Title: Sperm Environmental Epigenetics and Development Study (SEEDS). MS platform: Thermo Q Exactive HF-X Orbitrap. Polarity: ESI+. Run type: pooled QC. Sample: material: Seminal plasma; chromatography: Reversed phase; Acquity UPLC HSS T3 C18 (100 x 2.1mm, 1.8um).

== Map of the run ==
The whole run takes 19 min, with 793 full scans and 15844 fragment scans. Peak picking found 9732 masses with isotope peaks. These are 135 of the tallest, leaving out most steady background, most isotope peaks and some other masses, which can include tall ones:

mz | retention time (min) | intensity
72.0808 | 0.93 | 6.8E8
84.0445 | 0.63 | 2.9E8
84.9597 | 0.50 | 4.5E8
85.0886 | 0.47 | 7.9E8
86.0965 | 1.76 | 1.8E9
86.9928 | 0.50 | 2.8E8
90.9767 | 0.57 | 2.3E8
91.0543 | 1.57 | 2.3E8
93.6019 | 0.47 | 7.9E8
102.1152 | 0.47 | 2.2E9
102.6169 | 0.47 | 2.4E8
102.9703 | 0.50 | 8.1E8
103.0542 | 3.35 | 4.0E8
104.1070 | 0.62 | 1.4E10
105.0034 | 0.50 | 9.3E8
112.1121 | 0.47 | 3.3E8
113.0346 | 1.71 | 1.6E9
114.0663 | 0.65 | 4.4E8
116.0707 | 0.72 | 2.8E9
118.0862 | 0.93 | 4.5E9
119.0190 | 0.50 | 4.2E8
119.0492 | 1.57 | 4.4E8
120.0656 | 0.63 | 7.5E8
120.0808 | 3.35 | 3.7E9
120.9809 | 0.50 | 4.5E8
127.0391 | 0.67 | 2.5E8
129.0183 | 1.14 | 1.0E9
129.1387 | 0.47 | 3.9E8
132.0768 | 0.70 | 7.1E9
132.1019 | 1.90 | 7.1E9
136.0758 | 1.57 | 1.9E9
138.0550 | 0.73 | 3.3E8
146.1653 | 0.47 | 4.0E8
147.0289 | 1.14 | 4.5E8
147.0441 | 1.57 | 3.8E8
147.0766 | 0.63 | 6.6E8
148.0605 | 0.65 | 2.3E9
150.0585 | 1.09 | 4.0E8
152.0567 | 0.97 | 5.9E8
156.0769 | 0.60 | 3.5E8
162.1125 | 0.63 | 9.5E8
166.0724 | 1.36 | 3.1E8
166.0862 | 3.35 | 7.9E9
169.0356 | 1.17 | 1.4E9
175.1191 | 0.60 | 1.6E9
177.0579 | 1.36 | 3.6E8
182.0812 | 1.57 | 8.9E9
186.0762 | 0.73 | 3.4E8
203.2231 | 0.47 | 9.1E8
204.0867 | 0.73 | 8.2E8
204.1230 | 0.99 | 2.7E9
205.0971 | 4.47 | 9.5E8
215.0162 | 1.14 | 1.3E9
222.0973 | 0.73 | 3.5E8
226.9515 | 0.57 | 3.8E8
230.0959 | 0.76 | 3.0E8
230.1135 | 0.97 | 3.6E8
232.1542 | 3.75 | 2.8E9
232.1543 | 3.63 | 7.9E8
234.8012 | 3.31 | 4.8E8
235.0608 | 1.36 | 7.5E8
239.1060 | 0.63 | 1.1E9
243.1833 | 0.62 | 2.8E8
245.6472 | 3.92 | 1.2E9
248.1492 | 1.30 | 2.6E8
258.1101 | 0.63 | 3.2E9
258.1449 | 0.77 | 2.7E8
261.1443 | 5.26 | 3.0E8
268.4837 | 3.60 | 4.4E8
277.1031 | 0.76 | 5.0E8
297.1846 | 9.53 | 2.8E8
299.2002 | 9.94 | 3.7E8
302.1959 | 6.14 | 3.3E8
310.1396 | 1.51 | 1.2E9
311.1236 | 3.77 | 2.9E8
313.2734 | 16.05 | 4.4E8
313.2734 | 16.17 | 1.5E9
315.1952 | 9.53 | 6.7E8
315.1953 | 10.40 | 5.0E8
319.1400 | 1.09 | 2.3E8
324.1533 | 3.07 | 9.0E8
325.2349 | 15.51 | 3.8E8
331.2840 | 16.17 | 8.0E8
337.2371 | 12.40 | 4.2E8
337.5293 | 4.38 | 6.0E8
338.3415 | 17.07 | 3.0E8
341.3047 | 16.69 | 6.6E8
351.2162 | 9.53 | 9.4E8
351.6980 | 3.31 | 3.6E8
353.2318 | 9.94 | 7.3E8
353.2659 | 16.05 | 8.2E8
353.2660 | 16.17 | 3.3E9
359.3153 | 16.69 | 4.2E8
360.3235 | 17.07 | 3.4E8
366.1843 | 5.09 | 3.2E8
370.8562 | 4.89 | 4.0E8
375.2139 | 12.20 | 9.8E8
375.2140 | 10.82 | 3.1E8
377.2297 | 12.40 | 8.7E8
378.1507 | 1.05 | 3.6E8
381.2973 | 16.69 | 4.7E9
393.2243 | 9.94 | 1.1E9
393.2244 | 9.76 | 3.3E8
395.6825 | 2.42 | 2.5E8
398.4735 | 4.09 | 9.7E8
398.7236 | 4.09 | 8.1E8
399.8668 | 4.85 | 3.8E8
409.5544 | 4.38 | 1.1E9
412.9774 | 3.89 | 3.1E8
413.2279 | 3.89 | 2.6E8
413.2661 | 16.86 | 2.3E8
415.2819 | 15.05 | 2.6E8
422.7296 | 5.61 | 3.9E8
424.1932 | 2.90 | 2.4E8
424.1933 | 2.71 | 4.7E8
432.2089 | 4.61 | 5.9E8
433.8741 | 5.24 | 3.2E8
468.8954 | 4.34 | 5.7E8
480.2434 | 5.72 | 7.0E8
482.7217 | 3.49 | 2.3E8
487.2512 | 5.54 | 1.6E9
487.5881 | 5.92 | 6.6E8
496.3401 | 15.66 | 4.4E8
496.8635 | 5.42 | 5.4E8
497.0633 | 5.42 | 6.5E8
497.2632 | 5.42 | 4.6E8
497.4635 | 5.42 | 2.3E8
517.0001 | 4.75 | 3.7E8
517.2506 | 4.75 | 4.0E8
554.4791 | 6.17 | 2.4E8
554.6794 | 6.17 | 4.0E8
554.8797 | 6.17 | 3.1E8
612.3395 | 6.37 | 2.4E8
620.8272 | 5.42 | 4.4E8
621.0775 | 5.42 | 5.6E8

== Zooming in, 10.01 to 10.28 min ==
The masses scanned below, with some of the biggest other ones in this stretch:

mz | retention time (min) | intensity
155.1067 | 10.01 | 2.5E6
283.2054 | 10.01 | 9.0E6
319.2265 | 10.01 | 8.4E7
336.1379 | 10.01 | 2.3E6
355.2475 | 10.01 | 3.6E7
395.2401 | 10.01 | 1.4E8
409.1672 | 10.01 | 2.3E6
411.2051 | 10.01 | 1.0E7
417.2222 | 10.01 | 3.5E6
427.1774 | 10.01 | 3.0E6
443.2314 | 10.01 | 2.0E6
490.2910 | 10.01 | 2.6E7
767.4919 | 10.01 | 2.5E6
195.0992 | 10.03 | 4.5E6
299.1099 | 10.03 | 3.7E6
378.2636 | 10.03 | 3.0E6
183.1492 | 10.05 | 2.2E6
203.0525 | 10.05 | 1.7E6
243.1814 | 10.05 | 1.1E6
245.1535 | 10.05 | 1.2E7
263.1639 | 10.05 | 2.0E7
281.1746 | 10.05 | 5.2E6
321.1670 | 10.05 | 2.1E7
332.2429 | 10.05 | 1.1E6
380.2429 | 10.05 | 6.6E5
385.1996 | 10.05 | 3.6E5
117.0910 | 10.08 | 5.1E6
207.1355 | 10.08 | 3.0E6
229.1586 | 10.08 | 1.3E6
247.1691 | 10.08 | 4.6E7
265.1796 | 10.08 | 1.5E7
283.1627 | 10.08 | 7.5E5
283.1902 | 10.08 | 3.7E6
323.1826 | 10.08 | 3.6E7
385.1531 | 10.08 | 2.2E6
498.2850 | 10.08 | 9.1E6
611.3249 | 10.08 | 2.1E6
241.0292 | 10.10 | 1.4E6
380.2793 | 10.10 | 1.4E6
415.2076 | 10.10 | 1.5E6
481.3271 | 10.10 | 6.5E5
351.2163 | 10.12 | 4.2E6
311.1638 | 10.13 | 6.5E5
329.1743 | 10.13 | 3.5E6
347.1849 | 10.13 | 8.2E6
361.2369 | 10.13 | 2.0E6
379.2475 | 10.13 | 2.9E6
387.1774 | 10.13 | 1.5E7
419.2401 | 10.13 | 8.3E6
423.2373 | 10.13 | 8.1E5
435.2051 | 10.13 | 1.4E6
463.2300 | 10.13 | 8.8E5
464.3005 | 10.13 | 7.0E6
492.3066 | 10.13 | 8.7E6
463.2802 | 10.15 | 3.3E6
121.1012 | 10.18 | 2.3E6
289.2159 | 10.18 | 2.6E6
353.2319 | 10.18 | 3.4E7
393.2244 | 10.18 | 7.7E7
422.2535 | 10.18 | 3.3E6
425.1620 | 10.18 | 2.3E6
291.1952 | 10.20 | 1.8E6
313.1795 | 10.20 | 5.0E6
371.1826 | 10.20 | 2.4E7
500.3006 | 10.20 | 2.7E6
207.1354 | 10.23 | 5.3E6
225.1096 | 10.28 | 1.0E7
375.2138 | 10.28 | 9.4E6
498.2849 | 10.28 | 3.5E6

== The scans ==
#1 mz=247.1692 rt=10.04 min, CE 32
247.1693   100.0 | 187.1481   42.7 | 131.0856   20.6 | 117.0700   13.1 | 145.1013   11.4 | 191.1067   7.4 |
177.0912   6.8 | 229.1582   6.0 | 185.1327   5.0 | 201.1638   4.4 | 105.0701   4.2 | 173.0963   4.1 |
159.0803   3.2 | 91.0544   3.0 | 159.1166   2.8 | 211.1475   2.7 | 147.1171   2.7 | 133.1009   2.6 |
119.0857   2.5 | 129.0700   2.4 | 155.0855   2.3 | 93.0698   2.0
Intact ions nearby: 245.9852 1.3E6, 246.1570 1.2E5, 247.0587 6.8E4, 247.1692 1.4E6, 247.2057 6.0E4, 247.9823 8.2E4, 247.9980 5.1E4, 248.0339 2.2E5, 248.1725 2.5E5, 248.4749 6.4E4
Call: The ion is C16H23O2+. Confidence 1.00.
Assigned peaks: m/z 91.0544 C7H7+ | m/z 93.0698 C7H9+ | m/z 105.0701 C8H9+ | m/z 117.0700 C9H9+ | m/z 119.0857 C9H11+ | m/z 129.0700 C10H9+ | m/z 131.0856 C10H11+ | m/z 133.1009 C10H13+ | m/z 145.1013 C11H13+ | m/z 147.1171 C11H15+ | m/z 159.0803 C11H11O+ loss of C5H12O | m/z 159.1166 C12H15+ loss of C4H8O2 | m/z 173.0963 C12H13O+ loss of C4H10O | m/z 177.0912 C11H13O2+ loss of C5H10 | m/z 185.1327 C14H17+ loss of C2H6O2 | m/z 187.1481 C14H19+ loss of C2H4O2 | m/z 191.1067 C12H15O2+ loss of C4H8 | m/z 201.1638 C15H21+ loss of CH2O2 | m/z 211.1475 C16H19+ loss of 2 H2O | m/z 229.1582 C16H21O+ loss of H2O | m/z 247.1693 precursor

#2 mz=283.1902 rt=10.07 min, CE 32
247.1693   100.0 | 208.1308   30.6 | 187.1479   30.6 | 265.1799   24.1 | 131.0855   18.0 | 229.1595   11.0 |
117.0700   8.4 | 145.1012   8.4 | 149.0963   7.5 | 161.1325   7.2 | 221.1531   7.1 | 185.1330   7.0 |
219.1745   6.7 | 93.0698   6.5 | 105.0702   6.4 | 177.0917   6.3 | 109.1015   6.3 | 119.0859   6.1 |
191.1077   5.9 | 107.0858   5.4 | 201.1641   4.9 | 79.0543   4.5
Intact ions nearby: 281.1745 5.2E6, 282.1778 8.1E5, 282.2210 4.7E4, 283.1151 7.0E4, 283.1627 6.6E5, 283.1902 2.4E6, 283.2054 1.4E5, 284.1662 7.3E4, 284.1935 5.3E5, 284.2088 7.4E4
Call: The ion is C16H27O4+. Confidence 0.99.
Assigned peaks: m/z 79.0543 C6H7+ | m/z 93.0698 C7H9+ | m/z 105.0702 C8H9+ | m/z 107.0858 C8H11+ | m/z 109.1015 C8H13+ | m/z 117.0700 C9H9+ | m/z 119.0859 C9H11+ | m/z 131.0855 C10H11+ | m/z 145.1012 C11H13+ | m/z 149.0963 C10H13O+ | m/z 161.1325 C12H17+ | m/z 185.1330 C14H17+ | m/z 187.1479 C14H19+ | m/z 201.1641 C15H21+ | m/z 219.1745 C15H23O+ loss of CH2O2 + H2O | m/z 221.1531 C14H21O2+ loss of C2H6O2 | m/z 229.1595 C16H21O+ loss of 3 H2O | m/z 247.1693 C16H23O2+ loss of 2 H2O | m/z 265.1799 C16H25O3+ loss of H2O

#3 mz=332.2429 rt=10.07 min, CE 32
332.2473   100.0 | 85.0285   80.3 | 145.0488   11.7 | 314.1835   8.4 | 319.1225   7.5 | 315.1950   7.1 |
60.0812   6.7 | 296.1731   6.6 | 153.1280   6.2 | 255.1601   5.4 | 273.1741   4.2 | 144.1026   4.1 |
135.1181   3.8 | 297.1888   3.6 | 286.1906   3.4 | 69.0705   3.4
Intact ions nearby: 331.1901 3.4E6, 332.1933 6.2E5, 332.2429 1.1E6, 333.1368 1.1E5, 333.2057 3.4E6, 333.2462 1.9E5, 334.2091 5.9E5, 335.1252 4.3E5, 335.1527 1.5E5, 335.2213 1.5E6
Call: [M+H]+ of CAR 10:0;O, C17H33NO5 (rule-based lipid annotation).
Assigned peaks: m/z 60.0812 C3H10N+ | m/z 69.0705 C5H9+ | m/z 85.0285 C4H5O2+ | m/z 144.1026 C7H14NO2+ | m/z 145.0488 C6H9O4+ | m/z 153.1280 C10H17O+ | m/z 255.1601 C14H23O4+ | m/z 332.2473 precursor

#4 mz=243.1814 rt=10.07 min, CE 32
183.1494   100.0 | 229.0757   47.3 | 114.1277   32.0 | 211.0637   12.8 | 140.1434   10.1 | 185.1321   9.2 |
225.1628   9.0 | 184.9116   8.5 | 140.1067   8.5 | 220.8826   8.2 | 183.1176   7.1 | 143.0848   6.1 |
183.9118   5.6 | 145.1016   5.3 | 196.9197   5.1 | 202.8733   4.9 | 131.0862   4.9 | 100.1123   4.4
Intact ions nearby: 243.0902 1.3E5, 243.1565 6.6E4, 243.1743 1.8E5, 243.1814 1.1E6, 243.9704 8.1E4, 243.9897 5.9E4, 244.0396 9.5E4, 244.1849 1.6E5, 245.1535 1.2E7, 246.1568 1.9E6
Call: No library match. Formula: undetermined. By mass alone: 140.1434 C9H18N+, 114.1277 C7H16N+.

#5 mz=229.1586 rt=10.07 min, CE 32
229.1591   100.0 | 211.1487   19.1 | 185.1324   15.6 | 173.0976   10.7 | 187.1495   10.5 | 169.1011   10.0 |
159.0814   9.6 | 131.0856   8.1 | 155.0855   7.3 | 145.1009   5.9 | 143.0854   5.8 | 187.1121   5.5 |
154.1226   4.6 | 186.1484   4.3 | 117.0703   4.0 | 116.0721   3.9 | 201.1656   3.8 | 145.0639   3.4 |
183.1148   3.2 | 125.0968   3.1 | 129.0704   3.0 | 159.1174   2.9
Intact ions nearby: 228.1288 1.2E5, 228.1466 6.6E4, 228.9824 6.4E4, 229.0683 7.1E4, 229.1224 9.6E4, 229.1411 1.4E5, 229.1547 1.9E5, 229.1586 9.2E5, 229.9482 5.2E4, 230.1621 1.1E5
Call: Appears at about the same time as scan 1, which has this ion among its fragments, so it may be a piece broken off in the ion source. From this scan alone: The ion is C16H21O+. Confidence 1.00.
Assigned peaks: m/z 117.0703 C9H9+ | m/z 125.0968 C8H13O+ | m/z 129.0704 C10H9+ | m/z 131.0856 C10H11+ loss of C6H10O | m/z 143.0854 C11H11+ loss of C5H10O | m/z 145.1009 C11H13+ loss of C5H8O | m/z 155.0855 C12H11+ loss of C4H10O | m/z 159.0814 C11H11O+ loss of C5H10 | m/z 159.1174 C12H15+ loss of C4H6O | m/z 169.1011 C13H13+ loss of C3H8O | m/z 185.1324 C14H17+ loss of C2H4O | m/z 187.1121 C13H15O+ loss of C3H6 | m/z 211.1487 C16H19+ loss of H2O | m/z 229.1591 precursor

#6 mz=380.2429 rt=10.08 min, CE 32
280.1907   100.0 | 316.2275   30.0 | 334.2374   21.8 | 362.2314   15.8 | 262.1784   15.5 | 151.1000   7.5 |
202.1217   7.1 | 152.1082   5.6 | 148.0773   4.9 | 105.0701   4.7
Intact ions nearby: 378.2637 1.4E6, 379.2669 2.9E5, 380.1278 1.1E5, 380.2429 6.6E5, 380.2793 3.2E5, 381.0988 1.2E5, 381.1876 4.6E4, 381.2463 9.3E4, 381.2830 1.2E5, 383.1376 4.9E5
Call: The ion is C21H34NO5+. Confidence 1.00.
Assigned peaks: m/z 105.0701 C8H9+ | m/z 280.1907 C16H26NO3+ | m/z 316.2275 C20H30NO2+ loss of CH2O2 + H2O | m/z 334.2374 C20H32NO3+ loss of CH2O2

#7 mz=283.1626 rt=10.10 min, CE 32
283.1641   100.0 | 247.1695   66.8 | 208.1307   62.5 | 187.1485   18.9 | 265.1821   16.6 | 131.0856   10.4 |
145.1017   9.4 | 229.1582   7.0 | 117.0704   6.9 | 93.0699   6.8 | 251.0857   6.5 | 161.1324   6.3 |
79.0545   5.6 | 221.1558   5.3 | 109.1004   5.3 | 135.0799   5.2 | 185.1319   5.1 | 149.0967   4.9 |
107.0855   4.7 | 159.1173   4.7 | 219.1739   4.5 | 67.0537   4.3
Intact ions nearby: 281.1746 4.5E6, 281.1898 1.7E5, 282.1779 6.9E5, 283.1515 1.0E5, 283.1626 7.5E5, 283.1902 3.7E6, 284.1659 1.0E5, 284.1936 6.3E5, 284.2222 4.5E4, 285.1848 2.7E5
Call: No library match. Formula: undetermined. Precursor loses C2H5NO2 to 208.1307. By mass alone: 79.0545 C6H7+, 67.0537 C5H7+. The spectrum may be mixed.

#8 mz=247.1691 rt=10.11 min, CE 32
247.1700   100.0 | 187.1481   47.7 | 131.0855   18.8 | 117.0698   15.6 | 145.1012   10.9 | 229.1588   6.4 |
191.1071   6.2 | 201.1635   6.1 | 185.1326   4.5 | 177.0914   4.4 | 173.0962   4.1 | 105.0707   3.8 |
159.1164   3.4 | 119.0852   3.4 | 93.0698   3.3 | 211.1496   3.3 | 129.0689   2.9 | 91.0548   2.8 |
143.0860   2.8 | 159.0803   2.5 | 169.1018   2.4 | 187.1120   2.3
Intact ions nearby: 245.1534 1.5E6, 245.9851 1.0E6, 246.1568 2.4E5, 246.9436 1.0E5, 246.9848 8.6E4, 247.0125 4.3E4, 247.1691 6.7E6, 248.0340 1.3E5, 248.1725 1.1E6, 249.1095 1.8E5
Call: Elutes with scan 2, and the two masses fit one molecule, C16H26O4, as [M+H]+ there and [M+H-2H2O]+ here. That would make the ion C16H23O2+.
Assigned peaks: m/z 91.0548 C7H7+ | m/z 93.0698 C7H9+ | m/z 105.0707 C8H9+ | m/z 117.0698 C9H9+ | m/z 119.0852 C9H11+ | m/z 131.0855 C10H11+ | m/z 143.0860 C11H11+ | m/z 145.1012 C11H13+ | m/z 159.0803 C11H11O+ loss of C5H12O | m/z 159.1164 C12H15+ loss of C4H8O2 | m/z 169.1018 C13H13+ | m/z 173.0962 C12H13O+ loss of C4H10O | m/z 177.0914 C11H13O2+ loss of C5H10 | m/z 185.1326 C14H17+ loss of C2H6O2 | m/z 187.1120 C13H15O+ loss of C3H8O | m/z 187.1481 C14H19+ loss of C2H4O2 | m/z 191.1071 C12H15O2+ loss of C4H8 | m/z 201.1635 C15H21+ loss of CH2O2 | m/z 229.1588 C16H21O+ loss of H2O | m/z 247.1700 precursor

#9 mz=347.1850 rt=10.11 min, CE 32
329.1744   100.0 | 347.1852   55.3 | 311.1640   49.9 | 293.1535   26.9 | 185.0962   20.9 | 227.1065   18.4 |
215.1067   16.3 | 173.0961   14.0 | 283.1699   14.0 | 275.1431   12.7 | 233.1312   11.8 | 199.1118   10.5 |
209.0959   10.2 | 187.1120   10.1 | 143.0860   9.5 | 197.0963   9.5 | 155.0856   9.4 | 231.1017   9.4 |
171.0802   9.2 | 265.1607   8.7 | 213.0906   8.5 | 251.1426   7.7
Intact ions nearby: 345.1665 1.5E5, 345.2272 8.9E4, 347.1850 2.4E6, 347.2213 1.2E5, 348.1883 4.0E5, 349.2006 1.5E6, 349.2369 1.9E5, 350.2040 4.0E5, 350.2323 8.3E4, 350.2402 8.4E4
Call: The ion is C20H27O5+. Confidence 1.00.
Assigned peaks: m/z 143.0860 C11H11+ | m/z 155.0856 C12H11+ | m/z 171.0802 C12H11O+ | m/z 173.0961 C12H13O+ | m/z 185.0962 C13H13O+ | m/z 187.1120 C13H15O+ | m/z 197.0963 C14H13O+ | m/z 199.1118 C14H15O+ | m/z 213.0906 C14H13O2+ | m/z 215.1067 C14H15O2+ | m/z 227.1065 C15H15O2+ | m/z 231.1017 C14H15O3+ | m/z 251.1426 C18H19O+ | m/z 275.1431 C20H19O+ | m/z 283.1699 C19H23O2+ loss of CH2O2 + H2O | m/z 293.1535 C20H21O2+ loss of 3 H2O | m/z 311.1640 C20H23O3+ loss of 2 H2O | m/z 329.1744 C20H25O4+ loss of H2O | m/z 347.1852 precursor

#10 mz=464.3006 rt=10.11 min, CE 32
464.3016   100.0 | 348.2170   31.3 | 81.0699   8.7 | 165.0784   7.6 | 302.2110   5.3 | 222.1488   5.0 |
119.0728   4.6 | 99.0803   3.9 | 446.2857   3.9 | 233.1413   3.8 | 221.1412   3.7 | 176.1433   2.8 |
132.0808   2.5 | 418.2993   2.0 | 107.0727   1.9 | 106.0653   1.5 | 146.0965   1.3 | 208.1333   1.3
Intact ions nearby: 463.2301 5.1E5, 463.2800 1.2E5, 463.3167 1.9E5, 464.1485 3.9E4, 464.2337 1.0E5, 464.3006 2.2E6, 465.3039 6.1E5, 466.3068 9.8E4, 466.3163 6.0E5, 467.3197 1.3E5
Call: The ion is C26H42NO6+. Confidence 0.97.
Assigned peaks: m/z 81.0699 C6H9+ | m/z 99.0803 C6H11O+ | m/z 106.0653 C7H8N+ | m/z 119.0728 C8H9N+• | m/z 132.0808 C9H10N+ | m/z 146.0965 C10H12N+ | m/z 165.0784 C9H11NO2+• | m/z 176.1433 C12H18N+ | m/z 208.1333 C12H18NO2+ | m/z 222.1488 C13H20NO2+ | m/z 233.1413 C14H19NO2+• | m/z 302.2110 C19H28NO2+ | m/z 348.2170 C20H30NO4+ | m/z 464.3016 precursor

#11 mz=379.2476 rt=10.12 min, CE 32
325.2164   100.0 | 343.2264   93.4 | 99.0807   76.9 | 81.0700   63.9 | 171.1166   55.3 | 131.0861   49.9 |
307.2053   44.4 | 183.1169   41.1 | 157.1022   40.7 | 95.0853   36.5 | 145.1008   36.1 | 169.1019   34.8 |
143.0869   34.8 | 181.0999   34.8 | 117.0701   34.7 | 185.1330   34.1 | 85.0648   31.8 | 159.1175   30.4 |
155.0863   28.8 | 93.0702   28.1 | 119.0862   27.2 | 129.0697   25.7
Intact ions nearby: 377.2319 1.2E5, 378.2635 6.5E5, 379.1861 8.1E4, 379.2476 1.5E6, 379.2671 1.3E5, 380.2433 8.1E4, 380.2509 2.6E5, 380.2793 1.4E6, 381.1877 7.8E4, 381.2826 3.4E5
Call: The ion is C22H35O5+. Confidence 1.00.
Assigned peaks: m/z 81.0700 C6H9+ | m/z 85.0648 C5H9O+ | m/z 93.0702 C7H9+ | m/z 95.0853 C7H11+ | m/z 99.0807 C6H11O+ | m/z 117.0701 C9H9+ | m/z 119.0862 C9H11+ | m/z 129.0697 C10H9+ | m/z 131.0861 C10H11+ | m/z 145.1008 C11H13+ | m/z 155.0863 C12H11+ | m/z 157.1022 C12H13+ | m/z 159.1175 C12H15+ | m/z 169.1019 C13H13+ | m/z 171.1166 C13H15+ | m/z 183.1169 C14H15+ | m/z 185.1330 C14H17+ | m/z 307.2053 C22H27O+ | m/z 325.2164 C22H29O2+ loss of 3 H2O | m/z 343.2264 C22H31O3+ loss of 2 H2O

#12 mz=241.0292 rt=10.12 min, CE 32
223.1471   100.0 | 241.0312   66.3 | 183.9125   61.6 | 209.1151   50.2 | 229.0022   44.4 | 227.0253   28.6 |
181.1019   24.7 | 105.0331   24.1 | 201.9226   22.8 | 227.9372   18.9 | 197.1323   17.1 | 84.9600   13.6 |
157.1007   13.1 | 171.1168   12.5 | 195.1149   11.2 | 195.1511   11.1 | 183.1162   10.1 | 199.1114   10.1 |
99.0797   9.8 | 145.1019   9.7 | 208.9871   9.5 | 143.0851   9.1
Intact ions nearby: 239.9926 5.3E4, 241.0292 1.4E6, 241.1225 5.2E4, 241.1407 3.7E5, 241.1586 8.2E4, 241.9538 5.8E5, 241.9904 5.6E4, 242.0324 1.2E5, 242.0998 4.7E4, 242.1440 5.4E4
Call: The ion is C12H10NaO2S+. Another ion of the same compound would help confirm this. Some main peaks are unassigned, so the spectrum may be mixed.

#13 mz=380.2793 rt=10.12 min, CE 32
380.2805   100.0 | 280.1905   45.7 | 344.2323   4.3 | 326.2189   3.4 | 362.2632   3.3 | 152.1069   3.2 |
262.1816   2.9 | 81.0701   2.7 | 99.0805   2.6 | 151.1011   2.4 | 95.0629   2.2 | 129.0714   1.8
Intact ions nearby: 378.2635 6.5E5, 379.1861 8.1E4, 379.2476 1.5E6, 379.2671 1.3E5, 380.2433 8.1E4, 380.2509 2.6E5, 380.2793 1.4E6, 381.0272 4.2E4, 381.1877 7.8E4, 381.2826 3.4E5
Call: The ion is C22H38NO4+. Confidence 0.99.
Assigned peaks: m/z 81.0701 C6H9+ | m/z 99.0805 C6H11O+ | m/z 152.1069 C9H14NO+ | m/z 280.1905 C16H26NO3+ | m/z 380.2805 precursor

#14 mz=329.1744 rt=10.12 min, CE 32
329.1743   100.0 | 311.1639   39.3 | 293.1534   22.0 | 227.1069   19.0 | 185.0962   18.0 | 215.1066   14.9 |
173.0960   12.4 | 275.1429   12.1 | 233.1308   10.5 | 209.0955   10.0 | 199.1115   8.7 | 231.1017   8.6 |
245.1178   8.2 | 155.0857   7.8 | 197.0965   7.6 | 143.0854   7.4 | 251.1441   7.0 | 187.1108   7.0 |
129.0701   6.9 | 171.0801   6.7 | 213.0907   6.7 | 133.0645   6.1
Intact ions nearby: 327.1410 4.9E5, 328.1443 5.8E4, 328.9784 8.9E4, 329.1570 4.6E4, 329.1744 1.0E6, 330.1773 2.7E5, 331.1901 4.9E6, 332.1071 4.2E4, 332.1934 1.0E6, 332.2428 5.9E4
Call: Elutes with scan 9, and together they fit one molecule, C20H26O5, as [M+H]+ there and [M+H-H2O]+ here. So this ion is probably C20H25O4+.
Assigned peaks: m/z 129.0701 C10H9+ | m/z 133.0645 C9H9O+ | m/z 143.0854 C11H11+ | m/z 155.0857 C12H11+ | m/z 171.0801 C12H11O+ | m/z 173.0960 C12H13O+ | m/z 185.0962 C13H13O+ | m/z 197.0965 C14H13O+ | m/z 199.1115 C14H15O+ | m/z 209.0955 C15H13O+ | m/z 213.0907 C14H13O2+ | m/z 215.1066 C14H15O2+ | m/z 227.1069 C15H15O2+ | m/z 231.1017 C14H15O3+ loss of C6H10O | m/z 245.1178 C15H17O3+ loss of C5H8O | m/z 251.1441 C18H19O+ loss of C2H6O3 | m/z 275.1429 C20H19O+ loss of 3 H2O | m/z 293.1534 C20H21O2+ loss of 2 H2O | m/z 311.1639 C20H23O3+ loss of H2O | m/z 329.1743 precursor

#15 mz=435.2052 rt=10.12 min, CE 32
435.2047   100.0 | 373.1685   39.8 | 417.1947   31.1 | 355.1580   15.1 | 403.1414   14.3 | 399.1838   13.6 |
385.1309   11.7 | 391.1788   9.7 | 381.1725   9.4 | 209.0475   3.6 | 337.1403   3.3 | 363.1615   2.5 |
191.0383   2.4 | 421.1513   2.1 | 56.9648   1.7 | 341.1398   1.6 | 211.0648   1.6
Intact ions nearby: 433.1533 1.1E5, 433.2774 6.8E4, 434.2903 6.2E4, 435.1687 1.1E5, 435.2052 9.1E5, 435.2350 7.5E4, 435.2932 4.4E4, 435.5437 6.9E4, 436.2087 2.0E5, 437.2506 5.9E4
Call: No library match. Formula: undetermined. Precursor loses H2O to 417.1947, 2 H2O to 399.1838.

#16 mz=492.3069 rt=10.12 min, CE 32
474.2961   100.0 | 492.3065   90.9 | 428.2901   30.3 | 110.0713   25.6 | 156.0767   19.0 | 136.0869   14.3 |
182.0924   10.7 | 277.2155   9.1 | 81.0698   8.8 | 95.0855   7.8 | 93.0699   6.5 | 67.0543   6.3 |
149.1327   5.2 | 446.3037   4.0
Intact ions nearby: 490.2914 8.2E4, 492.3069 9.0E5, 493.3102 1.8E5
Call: The ion is C26H42N3O6+. Confidence 0.95.
Assigned peaks: m/z 67.0543 C5H7+ | m/z 81.0698 C6H9+ | m/z 93.0699 C7H9+ | m/z 95.0855 C7H11+ | m/z 110.0713 C5H8N3+ | m/z 136.0869 C7H10N3+ | m/z 149.1327 C11H17+ | m/z 156.0767 C6H10N3O2+ | m/z 182.0924 C8H12N3O2+ | m/z 277.2155 C18H29O2+ | m/z 428.2901 C25H38N3O3+ loss of CH2O2 + H2O | m/z 474.2961 C26H40N3O5+ loss of H2O | m/z 492.3065 precursor

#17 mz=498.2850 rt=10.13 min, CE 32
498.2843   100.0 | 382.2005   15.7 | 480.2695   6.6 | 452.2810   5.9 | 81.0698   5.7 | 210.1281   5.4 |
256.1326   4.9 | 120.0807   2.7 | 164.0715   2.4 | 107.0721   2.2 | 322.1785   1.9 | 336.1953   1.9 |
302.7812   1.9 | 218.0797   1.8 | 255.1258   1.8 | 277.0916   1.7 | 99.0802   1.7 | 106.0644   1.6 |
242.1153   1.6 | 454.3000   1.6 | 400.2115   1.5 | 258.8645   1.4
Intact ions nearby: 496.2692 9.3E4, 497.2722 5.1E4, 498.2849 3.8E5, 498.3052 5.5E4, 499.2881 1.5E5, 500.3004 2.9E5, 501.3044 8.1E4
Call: The ion is C29H40NO6+. Confidence 0.98.
Assigned peaks: m/z 81.0698 C6H9+ | m/z 99.0802 C6H11O+ | m/z 106.0644 C7H8N+ | m/z 107.0721 C7H9N+• | m/z 120.0807 C8H10N+ | m/z 164.0715 C9H10NO2+ | m/z 210.1281 C15H16N+ | m/z 242.1153 C12H18O5+• | m/z 255.1258 C16H17NO2+• | m/z 256.1326 C16H18NO2+ | m/z 322.1785 C18H26O5+• | m/z 336.1953 C22H26NO2+ | m/z 382.2005 C23H28NO4+ | m/z 400.2115 C23H30NO5+ loss of C6H10O | m/z 452.2810 C28H38NO4+ loss of CH2O2 | m/z 498.2843 precursor

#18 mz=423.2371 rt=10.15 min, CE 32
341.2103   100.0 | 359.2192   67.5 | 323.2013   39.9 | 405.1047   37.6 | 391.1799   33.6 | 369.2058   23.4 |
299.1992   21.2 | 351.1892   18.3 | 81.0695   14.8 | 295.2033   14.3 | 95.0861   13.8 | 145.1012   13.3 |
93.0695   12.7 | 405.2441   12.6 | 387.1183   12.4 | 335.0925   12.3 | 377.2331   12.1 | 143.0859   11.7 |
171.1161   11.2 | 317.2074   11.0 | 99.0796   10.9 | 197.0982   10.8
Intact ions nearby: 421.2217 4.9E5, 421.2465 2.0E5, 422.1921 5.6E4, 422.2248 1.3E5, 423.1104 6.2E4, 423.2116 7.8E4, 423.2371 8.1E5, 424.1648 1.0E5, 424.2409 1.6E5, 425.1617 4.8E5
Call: Ion formula probably C23H35O7+. Confidence 0.66.
Assigned peaks: m/z 81.0695 C6H9+ | m/z 93.0695 C7H9+ | m/z 95.0861 C7H11+ | m/z 99.0796 C6H11O+ | m/z 143.0859 C11H11+ | m/z 145.1012 C11H13+ | m/z 171.1161 C13H15+ | m/z 323.2013 C22H27O2+ | m/z 341.2103 C22H29O3+ | m/z 369.2058 C23H29O4+ loss of 3 H2O | m/z 377.2331 C22H33O5+ loss of CH2O2

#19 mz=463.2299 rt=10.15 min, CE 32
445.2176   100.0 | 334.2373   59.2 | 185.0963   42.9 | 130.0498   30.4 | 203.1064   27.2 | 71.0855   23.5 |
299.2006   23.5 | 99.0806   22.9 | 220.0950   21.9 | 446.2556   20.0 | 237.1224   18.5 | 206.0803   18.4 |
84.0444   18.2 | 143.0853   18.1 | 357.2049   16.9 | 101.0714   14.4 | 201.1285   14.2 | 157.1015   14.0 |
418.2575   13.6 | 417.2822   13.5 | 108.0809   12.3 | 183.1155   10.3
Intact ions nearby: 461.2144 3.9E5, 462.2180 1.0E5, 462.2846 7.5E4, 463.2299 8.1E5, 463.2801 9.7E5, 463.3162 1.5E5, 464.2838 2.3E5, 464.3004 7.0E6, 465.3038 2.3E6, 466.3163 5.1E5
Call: Ion C23H36NaO8+, likely [M+Na]+ of C23H36O8; structure open. The spectrum may be mixed.

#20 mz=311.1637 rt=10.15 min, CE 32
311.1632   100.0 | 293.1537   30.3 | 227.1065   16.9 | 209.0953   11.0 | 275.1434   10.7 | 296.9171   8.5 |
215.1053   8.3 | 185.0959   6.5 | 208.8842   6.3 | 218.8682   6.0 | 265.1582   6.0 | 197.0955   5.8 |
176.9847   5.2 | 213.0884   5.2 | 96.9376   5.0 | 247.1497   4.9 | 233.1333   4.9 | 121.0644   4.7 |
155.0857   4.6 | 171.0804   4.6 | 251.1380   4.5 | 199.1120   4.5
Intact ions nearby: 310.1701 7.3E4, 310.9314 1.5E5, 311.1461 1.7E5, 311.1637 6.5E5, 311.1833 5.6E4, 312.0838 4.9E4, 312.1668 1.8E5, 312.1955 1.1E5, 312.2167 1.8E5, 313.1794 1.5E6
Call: Elutes with scan 9, and the two masses fit one molecule, C20H26O5, as [M+H]+ there and [M+H-2H2O]+ here. So this ion is probably C20H23O3+.
Assigned peaks: m/z 121.0644 C8H9O+ | m/z 155.0857 C12H11+ | m/z 171.0804 C12H11O+ | m/z 185.0959 C13H13O+ | m/z 197.0955 C14H13O+ | m/z 199.1120 C14H15O+ | m/z 209.0953 C15H13O+ | m/z 227.1065 C15H15O2+ loss of C5H8O | m/z 233.1333 C18H17+ loss of C2H6O3 | m/z 265.1582 C19H21O+ loss of CH2O2 | m/z 275.1434 C20H19O+ loss of 2 H2O | m/z 293.1537 C20H21O2+ loss of H2O | m/z 311.1632 precursor

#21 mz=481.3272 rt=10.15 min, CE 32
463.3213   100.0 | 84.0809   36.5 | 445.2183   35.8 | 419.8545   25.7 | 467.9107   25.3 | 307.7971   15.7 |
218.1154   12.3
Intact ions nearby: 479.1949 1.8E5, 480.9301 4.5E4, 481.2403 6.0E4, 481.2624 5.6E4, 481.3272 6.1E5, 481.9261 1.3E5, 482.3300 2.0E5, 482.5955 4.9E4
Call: The ion is C26H45N2O6+. Another ion of the same compound would help confirm this.

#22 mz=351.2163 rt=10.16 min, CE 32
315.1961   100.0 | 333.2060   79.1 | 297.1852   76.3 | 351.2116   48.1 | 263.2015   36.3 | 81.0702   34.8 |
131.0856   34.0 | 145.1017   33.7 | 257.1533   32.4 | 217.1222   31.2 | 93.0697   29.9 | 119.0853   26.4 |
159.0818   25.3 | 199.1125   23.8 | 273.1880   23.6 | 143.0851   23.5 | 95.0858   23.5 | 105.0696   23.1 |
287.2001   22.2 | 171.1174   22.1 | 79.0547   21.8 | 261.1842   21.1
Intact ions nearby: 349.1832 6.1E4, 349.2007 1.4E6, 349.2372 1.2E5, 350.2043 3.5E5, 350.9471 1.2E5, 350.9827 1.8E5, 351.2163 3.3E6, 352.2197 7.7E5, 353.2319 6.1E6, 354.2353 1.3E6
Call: The ion is C20H31O5+. Confidence 1.00.
Assigned peaks: m/z 79.0547 C6H7+ | m/z 81.0702 C6H9+ | m/z 93.0697 C7H9+ | m/z 95.0858 C7H11+ | m/z 105.0696 C8H9+ | m/z 119.0853 C9H11+ | m/z 131.0856 C10H11+ | m/z 143.0851 C11H11+ | m/z 145.1017 C11H13+ | m/z 171.1174 C13H15+ | m/z 217.1222 C14H17O2+ | m/z 257.1533 C17H21O2+ | m/z 261.1842 C17H25O2+ loss of C3H6O3 | m/z 263.2015 C17H27O2+ loss of C3H4O3 | m/z 287.2001 C19H27O2+ loss of CH2O2 + H2O | m/z 297.1852 C20H25O2+ loss of 3 H2O | m/z 315.1961 C20H27O3+ loss of 2 H2O | m/z 333.2060 C20H29O4+ loss of H2O

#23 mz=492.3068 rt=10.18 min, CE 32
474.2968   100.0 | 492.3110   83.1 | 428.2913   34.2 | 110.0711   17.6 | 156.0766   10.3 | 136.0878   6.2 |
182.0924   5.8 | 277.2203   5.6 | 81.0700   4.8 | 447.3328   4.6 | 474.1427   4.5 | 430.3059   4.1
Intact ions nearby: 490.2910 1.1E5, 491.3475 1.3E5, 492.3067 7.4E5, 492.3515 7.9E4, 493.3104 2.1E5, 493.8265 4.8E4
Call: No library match. Candidate ion formulas, none certain: C26H42N3O6+, score 0.89. The first would be C26H41N3O6 as [M+H]+. Assuming C26H42N3O6+: fragments: 474.2968 C26H40N3O5+, 430.3059 C25H40N3O3+, 428.2913 C25H38N3O3+, 182.0924 C8H12N3O2+, 156.0766 C6H10N3O2+, 136.0878 C7H10N3+, 110.0711 C5H8N3+, 81.0700 C6H9+. Precursor loses H2O to 474.2968, CH2O2 + H2O to 428.2913.

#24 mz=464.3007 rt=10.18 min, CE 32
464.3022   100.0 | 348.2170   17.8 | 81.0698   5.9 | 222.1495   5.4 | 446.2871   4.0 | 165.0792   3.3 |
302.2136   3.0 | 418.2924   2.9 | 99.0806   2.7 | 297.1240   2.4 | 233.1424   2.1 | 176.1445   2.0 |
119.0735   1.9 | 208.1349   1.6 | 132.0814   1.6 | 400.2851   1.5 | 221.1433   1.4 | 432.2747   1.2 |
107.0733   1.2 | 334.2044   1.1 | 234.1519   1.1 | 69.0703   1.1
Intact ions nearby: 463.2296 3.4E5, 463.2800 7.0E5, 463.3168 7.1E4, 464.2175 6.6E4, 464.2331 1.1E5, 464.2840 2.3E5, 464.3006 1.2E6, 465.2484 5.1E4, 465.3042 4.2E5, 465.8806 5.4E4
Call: The ion is C26H42NO6+. Confidence 0.97.
Assigned peaks: m/z 69.0703 C5H9+ | m/z 81.0698 C6H9+ | m/z 99.0806 C6H11O+ | m/z 119.0735 C8H9N+• | m/z 132.0814 C9H10N+ | m/z 165.0792 C9H11NO2+• | m/z 222.1495 C13H20NO2+ | m/z 348.2170 C20H30NO4+ | m/z 400.2851 C25H38NO3+ loss of CH2O2 + H2O | m/z 432.2747 C25H38NO5+ loss of CH4O | m/z 464.3022 precursor

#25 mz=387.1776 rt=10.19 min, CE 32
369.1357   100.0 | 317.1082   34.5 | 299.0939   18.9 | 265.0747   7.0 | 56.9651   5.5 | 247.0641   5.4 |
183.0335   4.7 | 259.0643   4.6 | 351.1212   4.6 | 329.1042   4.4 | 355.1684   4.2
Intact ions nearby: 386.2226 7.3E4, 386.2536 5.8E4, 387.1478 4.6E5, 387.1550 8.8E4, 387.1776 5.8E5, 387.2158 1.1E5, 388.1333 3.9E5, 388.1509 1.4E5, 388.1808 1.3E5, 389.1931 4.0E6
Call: Ion formula probably C20H28NaO6+. This scan alone may not settle the call. The spectrum may be mixed.

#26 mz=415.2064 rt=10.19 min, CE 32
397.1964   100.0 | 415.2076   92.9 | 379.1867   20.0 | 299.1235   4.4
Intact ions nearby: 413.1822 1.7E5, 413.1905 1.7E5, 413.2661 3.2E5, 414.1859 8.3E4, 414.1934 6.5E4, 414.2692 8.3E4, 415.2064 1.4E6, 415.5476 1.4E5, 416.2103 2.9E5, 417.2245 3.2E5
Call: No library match. Formula: undetermined. Precursor loses H2O to 397.1964, 2 H2O to 379.1867.

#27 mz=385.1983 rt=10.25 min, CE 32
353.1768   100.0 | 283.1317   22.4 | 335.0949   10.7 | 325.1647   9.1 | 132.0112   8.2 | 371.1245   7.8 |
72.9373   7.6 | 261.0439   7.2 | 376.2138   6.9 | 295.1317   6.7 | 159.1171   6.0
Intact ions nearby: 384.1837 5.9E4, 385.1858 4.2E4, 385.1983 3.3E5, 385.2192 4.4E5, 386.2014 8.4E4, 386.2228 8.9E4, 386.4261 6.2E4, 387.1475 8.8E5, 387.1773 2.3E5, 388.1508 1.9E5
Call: Ion formula probably C21H30NaO5+. This scan alone may not settle the call. The spectrum may be mixed.

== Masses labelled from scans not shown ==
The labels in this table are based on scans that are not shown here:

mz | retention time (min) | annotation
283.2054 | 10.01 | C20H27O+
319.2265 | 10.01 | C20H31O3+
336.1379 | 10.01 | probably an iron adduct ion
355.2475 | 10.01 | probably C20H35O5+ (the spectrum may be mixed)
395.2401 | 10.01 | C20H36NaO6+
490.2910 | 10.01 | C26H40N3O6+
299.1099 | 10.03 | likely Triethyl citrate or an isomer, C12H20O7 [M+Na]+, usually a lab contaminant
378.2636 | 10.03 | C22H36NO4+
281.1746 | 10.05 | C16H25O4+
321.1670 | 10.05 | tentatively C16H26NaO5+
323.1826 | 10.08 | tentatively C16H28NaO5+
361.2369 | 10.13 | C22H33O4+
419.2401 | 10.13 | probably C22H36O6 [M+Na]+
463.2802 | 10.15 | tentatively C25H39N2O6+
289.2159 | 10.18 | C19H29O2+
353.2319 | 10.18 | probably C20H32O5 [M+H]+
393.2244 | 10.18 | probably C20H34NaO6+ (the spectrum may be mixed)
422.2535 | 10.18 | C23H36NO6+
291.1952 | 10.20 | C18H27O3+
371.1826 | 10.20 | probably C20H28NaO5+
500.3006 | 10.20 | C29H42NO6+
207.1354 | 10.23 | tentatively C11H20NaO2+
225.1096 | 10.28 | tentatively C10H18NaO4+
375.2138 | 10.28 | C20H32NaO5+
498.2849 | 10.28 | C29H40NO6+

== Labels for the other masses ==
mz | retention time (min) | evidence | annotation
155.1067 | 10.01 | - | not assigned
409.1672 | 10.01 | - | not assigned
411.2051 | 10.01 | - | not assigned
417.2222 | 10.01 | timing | probably [M+2Na-H]+ of the molecule that gives 395.2401 (C20H36O6)
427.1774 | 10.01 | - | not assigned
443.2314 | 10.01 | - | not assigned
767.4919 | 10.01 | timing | probably [2M+Na]+ of the molecule that gives 395.2401 (C20H36O6)
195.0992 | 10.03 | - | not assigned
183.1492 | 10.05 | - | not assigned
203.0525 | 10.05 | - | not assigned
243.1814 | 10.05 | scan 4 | not assigned
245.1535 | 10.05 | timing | probably [M+H-2H2O]+ of the molecule that gives 281.1746 (C16H24O4)
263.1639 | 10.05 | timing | probably [M+H-H2O]+ of the molecule that gives 281.1746 (C16H24O4)
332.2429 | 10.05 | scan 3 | CAR 10:0;O, C17H33NO5 [M+H]+
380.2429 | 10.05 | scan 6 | C21H34NO5+
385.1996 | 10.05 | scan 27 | tentatively C21H30NaO5+ (the spectrum may be mixed)
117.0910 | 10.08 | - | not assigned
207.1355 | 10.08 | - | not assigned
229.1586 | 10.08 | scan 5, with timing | C16H21O+, probably an in-source fragment of the molecule that gives 283.1902 (C16H26O4)
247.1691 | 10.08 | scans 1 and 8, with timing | probably [M+H-2H2O]+ of the molecule that gives 283.1902 (C16H26O4)
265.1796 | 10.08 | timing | probably [M+H-H2O]+ of the molecule that gives 283.1902 (C16H26O4)
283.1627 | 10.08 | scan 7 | not assigned
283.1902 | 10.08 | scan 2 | C16H27O4+, which with 265.1796, 247.1691 and 229.1586 fits [M+H]+ of C16H26O4
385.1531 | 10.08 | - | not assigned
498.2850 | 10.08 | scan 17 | C29H40NO6+
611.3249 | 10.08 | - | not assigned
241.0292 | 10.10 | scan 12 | probably C12H10NaO2S+ (the spectrum may be mixed)
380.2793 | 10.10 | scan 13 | C22H38NO4+
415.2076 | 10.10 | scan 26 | not assigned
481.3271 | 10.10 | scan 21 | probably C26H45N2O6+
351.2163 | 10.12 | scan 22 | C20H31O5+
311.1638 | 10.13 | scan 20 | C20H23O3+
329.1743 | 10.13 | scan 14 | C20H25O4+
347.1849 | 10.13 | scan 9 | C20H27O5+
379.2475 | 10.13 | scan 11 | C22H35O5+
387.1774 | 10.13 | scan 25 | tentatively C20H28NaO6+ (the spectrum may be mixed)
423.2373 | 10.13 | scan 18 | tentatively C23H35O7+
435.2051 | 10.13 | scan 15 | not assigned
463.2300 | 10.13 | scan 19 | probably C23H36O8 [M+Na]+ (the spectrum may be mixed)
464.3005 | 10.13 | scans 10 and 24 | C26H42NO6+
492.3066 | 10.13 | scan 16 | C26H42N3O6+
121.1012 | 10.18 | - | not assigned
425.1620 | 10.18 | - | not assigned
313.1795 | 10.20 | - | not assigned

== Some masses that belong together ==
- At 10.01 min, 3 masses probably come from one molecule, C20H36O6: 395.2401 [M+Na]+, 417.2222 [M+2Na-H]+ and 767.4919 [2M+Na]+.
- At 10.05 min, 3 masses probably come from one molecule, C16H24O4: 281.1746 [M+H]+, 263.1639 [M+H-H2O]+ and 245.1535 [M+H-2H2O]+.
- At 10.08 min, 4 masses probably come from one molecule, C16H26O4: 283.1902 [M+H]+, 265.1796 [M+H-H2O]+, 247.1691 [M+H-2H2O]+ and 229.1586 fragment.